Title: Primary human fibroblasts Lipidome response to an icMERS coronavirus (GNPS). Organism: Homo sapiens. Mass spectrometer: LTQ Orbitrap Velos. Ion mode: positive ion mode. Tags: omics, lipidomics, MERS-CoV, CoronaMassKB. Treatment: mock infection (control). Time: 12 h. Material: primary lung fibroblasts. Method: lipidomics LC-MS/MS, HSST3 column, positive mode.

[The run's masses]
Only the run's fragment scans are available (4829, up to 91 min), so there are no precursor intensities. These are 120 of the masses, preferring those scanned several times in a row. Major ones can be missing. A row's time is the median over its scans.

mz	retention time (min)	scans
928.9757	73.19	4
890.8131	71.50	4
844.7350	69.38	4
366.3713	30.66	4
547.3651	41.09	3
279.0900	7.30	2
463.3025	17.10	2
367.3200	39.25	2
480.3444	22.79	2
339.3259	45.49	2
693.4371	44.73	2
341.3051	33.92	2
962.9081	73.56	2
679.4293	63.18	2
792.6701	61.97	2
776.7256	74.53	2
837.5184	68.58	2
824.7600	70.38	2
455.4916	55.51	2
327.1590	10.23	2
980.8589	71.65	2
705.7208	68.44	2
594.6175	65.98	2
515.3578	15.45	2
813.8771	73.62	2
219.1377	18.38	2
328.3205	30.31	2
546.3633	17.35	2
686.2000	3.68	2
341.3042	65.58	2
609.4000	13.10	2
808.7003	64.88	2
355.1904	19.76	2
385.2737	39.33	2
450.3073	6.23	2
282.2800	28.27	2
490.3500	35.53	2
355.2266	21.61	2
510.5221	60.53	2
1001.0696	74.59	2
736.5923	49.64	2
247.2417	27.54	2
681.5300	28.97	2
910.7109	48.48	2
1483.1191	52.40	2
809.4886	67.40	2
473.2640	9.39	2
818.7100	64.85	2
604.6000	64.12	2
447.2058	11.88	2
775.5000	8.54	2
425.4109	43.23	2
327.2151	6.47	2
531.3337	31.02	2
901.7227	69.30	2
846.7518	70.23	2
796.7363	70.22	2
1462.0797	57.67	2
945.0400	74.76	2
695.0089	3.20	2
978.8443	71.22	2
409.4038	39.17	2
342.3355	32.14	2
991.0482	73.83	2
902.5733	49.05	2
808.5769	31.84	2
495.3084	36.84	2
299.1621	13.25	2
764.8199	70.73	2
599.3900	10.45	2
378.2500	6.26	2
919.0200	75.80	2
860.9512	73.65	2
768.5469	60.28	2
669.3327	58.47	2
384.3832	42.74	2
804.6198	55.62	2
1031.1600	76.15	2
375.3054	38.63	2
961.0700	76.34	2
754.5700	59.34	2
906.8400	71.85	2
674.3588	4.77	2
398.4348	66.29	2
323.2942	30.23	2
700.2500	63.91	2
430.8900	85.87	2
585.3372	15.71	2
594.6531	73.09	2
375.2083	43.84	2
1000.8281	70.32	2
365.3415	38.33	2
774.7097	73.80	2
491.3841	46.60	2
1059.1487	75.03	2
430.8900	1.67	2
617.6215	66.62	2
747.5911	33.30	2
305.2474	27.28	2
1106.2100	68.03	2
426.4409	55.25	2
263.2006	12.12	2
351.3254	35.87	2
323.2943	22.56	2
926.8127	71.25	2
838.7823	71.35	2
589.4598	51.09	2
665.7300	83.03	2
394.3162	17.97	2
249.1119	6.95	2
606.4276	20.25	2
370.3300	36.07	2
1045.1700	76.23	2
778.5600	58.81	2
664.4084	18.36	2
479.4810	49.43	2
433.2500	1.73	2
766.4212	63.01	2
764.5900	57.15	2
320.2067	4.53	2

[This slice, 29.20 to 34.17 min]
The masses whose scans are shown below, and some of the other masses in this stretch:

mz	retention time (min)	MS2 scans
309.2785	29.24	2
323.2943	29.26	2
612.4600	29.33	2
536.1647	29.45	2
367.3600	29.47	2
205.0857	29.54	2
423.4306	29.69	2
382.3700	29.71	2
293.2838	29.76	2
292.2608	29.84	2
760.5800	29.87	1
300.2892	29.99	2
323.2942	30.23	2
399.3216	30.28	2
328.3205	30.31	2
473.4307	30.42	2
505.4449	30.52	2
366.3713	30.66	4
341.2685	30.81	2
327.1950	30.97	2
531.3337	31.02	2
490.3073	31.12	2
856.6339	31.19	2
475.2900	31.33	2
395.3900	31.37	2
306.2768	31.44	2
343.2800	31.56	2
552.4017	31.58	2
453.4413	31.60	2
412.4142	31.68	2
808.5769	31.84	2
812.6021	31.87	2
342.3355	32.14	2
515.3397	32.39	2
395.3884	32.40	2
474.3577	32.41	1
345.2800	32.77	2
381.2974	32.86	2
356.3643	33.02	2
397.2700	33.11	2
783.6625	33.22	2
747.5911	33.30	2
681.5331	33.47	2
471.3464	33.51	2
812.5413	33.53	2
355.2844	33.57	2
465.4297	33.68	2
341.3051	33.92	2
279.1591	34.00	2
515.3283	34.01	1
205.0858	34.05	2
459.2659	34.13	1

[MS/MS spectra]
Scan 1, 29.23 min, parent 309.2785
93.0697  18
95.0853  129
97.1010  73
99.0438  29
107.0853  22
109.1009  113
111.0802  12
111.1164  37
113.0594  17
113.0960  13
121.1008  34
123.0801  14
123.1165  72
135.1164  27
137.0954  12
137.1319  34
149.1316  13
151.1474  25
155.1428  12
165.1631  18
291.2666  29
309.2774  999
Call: Composition C20H37O2+; not identified further.
Assigned peaks: 93.0697 C7H9+ | 95.0853 C7H11+ | 97.1010 C7H13+ | 99.0438 C5H7O2+ | 107.0853 C8H11+ | 109.1009 C8H13+ | 111.0802 C7H11O+ | 111.1164 C8H15+ | 113.0594 C6H9O2+ | 113.0960 C7H13O+ | 121.1008 C9H13+ | 123.0801 C8H11O+ | 123.1165 C9H15+ | 135.1164 C10H15+ | 137.0954 C9H13O+ | 137.1319 C10H17+ | 149.1316 C11H17+ | 151.1474 C11H19+ | 155.1428 C10H19O+ | 165.1631 C12H21+ | 291.2666 C20H35O+ (H2O lost) | 309.2774 precursor

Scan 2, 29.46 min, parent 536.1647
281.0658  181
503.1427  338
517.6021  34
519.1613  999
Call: Likely siloxane background ion. A better scan would help confirm this.

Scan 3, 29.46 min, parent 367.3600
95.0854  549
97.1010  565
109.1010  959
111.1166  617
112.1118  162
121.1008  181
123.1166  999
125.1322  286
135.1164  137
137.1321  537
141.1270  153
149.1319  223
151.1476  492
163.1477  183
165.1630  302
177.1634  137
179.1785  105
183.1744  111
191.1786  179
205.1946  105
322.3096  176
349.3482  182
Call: C24H47O2+; most likely C24H46O2 as [M+H]+. No structure assigned.
Assigned peaks: 95.0854 C7H11+ | 97.1010 C7H13+ | 109.1010 C8H13+ | 111.1166 C8H15+ | 121.1008 C9H13+ | 123.1166 C9H15+ | 125.1322 C9H17+ | 135.1164 C10H15+ | 137.1321 C10H17+ | 141.1270 C9H17O+ | 149.1319 C11H17+ | 151.1476 C11H19+ | 163.1477 C12H19+ | 165.1630 C12H21+ | 177.1634 C13H21+ | 179.1785 C13H23+ | 183.1744 C12H23O+ | 191.1786 C14H23+ | 349.3482 C24H45O+ (H2O lost)

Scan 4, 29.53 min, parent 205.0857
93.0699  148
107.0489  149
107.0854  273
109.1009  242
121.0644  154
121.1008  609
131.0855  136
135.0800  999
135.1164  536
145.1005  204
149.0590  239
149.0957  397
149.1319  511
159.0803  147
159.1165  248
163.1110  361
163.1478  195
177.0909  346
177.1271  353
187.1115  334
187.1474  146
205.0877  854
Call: Composition C12H13O3+; not identified further.
Assigned peaks: 93.0699 C7H9+ | 107.0489 C7H7O+ (C5H6O2 lost) | 107.0854 C8H11+ (C4H2O3 lost) | 121.0644 C8H9O+ (C4H4O2 lost) | 121.1008 C9H13+ (C3O3 lost) | 131.0855 C10H11+ (C2H2O3 lost) | 135.0800 C9H11O+ (C3H2O2 lost) | 149.0590 C9H9O2+ (C3H4O lost) | 149.0957 C10H13O+ (C2O2 lost) | 159.0803 C11H11O+ (CH2O2 lost) | 177.0909 C11H13O2+ (CO lost) | 205.0877 precursor

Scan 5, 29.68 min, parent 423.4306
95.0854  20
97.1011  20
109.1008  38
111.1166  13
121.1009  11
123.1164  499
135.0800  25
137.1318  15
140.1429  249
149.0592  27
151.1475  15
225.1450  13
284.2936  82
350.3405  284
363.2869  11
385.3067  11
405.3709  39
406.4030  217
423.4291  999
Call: C27H55N2O+; most likely C27H54N2O as [M+H]+. No structure assigned.
Possible structures for C27H54N2O [M+H]+ (probability): N-(2,2,6,6-tetramethylpiperidin-4-yl)octadecanamide, CCCCCCCCCCCCCCCCCC(=O)NC1CC(C)(C)NC(C)(C)C1 (0.56) | something else (0.44)
Assigned peaks: 109.1008 C8H13+ | 123.1164 C9H15+ | 135.0800 C9H11O+ | 140.1429 C9H18N+ | 284.2936 C18H38NO+ | 350.3405 C23H44NO+ (C4H11N lost) | 406.4030 C27H52NO+ (NH3 lost) | 423.4291 precursor

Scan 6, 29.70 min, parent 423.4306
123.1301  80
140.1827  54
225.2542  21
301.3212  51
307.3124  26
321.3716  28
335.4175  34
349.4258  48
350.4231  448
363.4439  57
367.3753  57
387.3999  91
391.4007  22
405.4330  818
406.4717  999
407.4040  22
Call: Composition C27H55N2O+; not identified further. A better scan would help confirm this. Much of the strong signal is not assigned to this ion.

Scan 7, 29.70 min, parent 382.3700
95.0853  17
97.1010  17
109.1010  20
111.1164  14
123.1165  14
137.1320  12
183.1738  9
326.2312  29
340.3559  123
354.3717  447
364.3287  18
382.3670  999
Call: Composition C24H48NO2+; not identified further.
Assigned peaks: 109.1010 C8H13+ | 340.3559 C22H46NO+ (C2H2O lost) | 354.3717 C23H48NO+ (CO lost) | 382.3670 precursor

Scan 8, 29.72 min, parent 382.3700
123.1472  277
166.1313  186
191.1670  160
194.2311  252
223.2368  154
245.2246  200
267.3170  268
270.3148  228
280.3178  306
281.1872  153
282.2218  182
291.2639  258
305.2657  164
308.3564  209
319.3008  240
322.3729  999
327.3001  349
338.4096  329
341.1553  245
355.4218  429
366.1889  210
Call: Composition C24H48NO2+; not identified further. A better scan would help confirm this.

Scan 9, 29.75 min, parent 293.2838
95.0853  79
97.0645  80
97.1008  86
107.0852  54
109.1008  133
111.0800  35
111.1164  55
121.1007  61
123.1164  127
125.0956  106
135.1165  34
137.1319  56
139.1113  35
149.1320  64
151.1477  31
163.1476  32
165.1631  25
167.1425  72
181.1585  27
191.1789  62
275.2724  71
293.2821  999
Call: Level 3: related to the [M+H-H2O]+ ion of Lactobacillic acid, CCCCCCC1CC1CCCCCCCCCC(=O)O, with +CH2 (+14.0157 Da). 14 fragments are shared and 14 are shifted. That gives C20H37O+. Reads as one more CH2 (methylated form or homolog). The link is tentative.
Assigned peaks: 95.0853 C7H11+ | 97.0645 C6H9O+ | 97.1008 C7H13+ | 107.0852 C8H11+ | 109.1008 C8H13+ | 111.0800 C7H11O+ | 111.1164 C8H15+ | 121.1007 C9H13+ | 123.1164 C9H15+ | 125.0956 C8H13O+ | 135.1165 C10H15+ | 137.1319 C10H17+ | 139.1113 C9H15O+ | 149.1320 C11H17+ | 151.1477 C11H19+ | 163.1476 C12H19+ | 165.1631 C12H21+ | 167.1425 C11H19O+ | 181.1585 C12H21O+ | 191.1789 C14H23+ | 275.2724 C20H35+ (H2O lost) | 293.2821 precursor

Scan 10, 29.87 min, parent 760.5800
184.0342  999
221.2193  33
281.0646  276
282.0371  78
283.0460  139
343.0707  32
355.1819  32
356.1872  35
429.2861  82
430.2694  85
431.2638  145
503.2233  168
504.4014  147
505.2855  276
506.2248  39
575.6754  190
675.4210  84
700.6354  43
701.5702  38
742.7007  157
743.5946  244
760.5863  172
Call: Best ion formula, uncertain: C42H83NO8P+.

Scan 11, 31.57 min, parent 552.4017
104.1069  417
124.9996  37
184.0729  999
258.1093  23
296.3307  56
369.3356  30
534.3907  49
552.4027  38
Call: LPC 20:0, C28H58NO7P, [M+H]+; lysophosphatidylcholine by its class-specific fragments. The spectrum gives chain length, not branching or attachment site.
Assigned peaks: 104.1069 C5H14NO+ | 184.0729 C5H15NO4P+ | 296.3307 C20H42N+ | 534.3907 C28H57NO6P+ (H2O lost) | 552.4027 precursor

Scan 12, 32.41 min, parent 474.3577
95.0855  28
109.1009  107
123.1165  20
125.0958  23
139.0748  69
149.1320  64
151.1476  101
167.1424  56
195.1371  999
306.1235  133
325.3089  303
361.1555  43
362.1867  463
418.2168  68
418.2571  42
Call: Best ion formula, uncertain: C29H48NO4+.
Assigned peaks: 109.1009 C8H13+ | 139.0748 C8H11O2+ | 149.1320 C11H17+ | 151.1476 C11H19+ | 167.1424 C11H19O+ | 195.1371 C12H19O2+ | 325.3089 C21H41O2+

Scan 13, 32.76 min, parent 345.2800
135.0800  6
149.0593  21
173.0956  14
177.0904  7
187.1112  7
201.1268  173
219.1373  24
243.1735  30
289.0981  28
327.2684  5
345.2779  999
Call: Composition C23H37O2+; not identified further.
Assigned peaks: 149.0593 C9H9O2+ | 173.0956 C12H13O+ | 187.1112 C13H15O+ | 201.1268 C14H17O+ | 219.1373 C14H19O2+ | 243.1735 C17H23O+ | 345.2779 precursor

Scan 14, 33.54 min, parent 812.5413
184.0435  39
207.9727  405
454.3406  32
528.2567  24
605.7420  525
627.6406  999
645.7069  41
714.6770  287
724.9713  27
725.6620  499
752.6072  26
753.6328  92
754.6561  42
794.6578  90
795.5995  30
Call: Best ion formula, uncertain: C44H79NO10P+. Much of the strong signal is not assigned to this ion.

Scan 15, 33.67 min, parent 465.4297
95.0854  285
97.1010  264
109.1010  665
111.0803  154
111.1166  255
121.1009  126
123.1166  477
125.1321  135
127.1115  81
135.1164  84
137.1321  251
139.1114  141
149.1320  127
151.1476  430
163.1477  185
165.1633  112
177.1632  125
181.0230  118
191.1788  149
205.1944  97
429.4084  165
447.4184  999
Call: Composition C30H57O3+; not identified further.
Assigned peaks: 95.0854 C7H11+ | 97.1010 C7H13+ | 109.1010 C8H13+ | 111.0803 C7H11O+ | 111.1166 C8H15+ | 121.1009 C9H13+ | 123.1166 C9H15+ | 125.1321 C9H17+ | 127.1115 C8H15O+ | 135.1164 C10H15+ | 137.1321 C10H17+ | 139.1114 C9H15O+ | 149.1320 C11H17+ | 151.1476 C11H19+ | 163.1477 C12H19+ | 165.1633 C12H21+ | 177.1632 C13H21+ | 191.1788 C14H23+ | 205.1944 C15H25+ | 429.4084 C30H53O+ (2 H2O lost) | 447.4184 C30H55O2+ (H2O lost)

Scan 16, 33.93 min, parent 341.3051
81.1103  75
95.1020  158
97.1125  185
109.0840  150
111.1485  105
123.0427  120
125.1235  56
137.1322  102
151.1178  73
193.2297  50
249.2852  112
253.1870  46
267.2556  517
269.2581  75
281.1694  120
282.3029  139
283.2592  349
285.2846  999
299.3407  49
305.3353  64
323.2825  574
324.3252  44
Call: Composition C21H41O3+; not identified further. A better scan would help confirm this.

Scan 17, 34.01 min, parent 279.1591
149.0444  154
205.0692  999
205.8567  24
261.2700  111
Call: Composition C16H23O4+; not identified further. A better scan would help confirm this. Much of the strong signal is not assigned to this ion.

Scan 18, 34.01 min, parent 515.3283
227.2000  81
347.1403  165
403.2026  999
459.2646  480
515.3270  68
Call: C31H48O4P+; most likely C31H47O4P as [M+H]+. No structure assigned.
Assigned peaks: 347.1403 C19H24O4P+ | 403.2026 C23H32O4P+ | 459.2646 C27H40O4P+ (C4H8 lost) | 515.3270 precursor

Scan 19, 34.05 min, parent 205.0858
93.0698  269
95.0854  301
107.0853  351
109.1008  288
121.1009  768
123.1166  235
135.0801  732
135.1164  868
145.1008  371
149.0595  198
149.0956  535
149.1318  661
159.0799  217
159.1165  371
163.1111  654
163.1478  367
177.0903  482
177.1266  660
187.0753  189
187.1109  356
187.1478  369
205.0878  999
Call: Composition C12H13O3+; not identified further.

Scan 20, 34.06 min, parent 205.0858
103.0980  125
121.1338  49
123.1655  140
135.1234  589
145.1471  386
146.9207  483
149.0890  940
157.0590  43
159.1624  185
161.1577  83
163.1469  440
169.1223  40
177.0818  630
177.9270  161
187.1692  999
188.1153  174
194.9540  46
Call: Composition C12H13O3+; not identified further. A better scan would help confirm this. Much of the strong signal is not assigned to this ion.

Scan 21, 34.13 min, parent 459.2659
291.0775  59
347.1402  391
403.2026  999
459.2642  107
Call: Best ion formula, uncertain: C27H40O4P+.
Assigned peaks: 291.0775 C15H16O4P+ | 347.1402 C19H24O4P+ | 403.2026 C23H32O4P+ (C4H8 lost) | 459.2642 precursor

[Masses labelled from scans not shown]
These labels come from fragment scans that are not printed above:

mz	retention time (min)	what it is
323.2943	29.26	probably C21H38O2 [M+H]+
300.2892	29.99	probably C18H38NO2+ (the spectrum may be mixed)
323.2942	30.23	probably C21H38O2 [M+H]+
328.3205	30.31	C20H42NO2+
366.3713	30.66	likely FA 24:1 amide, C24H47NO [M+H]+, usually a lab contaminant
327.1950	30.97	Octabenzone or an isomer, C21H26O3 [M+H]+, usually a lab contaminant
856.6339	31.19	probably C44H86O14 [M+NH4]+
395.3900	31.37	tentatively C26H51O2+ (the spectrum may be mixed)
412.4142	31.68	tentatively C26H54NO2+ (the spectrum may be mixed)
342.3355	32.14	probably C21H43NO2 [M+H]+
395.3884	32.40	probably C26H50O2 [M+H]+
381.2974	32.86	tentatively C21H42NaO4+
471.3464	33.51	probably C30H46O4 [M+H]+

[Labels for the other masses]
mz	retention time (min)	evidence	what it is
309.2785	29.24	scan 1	C20H37O2+
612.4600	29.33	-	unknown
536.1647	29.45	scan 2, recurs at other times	probably a siloxane background ion (perhaps background, or a peak's tail)
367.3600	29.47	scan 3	probably C24H46O2 [M+H]+
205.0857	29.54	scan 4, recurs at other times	C12H13O3+ (perhaps background, or a peak's tail)
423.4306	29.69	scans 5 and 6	probably C27H54N2O [M+H]+
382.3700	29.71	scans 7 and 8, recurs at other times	C24H48NO2+ (perhaps background, or a peak's tail)
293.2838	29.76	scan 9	C20H37O+
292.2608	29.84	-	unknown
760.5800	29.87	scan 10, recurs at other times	tentatively C42H83NO8P+ (perhaps background, or a peak's tail)
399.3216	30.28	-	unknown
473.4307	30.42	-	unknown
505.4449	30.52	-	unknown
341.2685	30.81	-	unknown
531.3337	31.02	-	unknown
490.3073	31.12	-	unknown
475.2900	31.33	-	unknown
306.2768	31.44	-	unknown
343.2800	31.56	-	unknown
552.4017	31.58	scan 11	LPC 20:0, C28H58NO7P [M+H]+
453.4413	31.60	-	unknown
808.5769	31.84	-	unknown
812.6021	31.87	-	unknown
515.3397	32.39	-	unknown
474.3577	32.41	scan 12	tentatively C29H48NO4+
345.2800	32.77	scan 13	C23H37O2+
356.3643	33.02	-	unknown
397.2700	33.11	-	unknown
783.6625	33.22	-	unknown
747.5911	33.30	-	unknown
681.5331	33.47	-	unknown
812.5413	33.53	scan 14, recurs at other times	tentatively C44H79NO10P+ (the spectrum may be mixed) (perhaps background, or a peak's tail)
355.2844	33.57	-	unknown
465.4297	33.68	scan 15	C30H57O3+
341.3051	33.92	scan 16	probably C21H41O3+
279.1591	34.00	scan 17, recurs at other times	probably C16H23O4+ (the spectrum may be mixed) (perhaps background, or a peak's tail)
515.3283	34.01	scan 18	probably C31H47O4P [M+H]+
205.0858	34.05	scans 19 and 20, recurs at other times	probably C12H13O3+ (perhaps background, or a peak's tail)
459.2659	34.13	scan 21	tentatively C27H40O4P+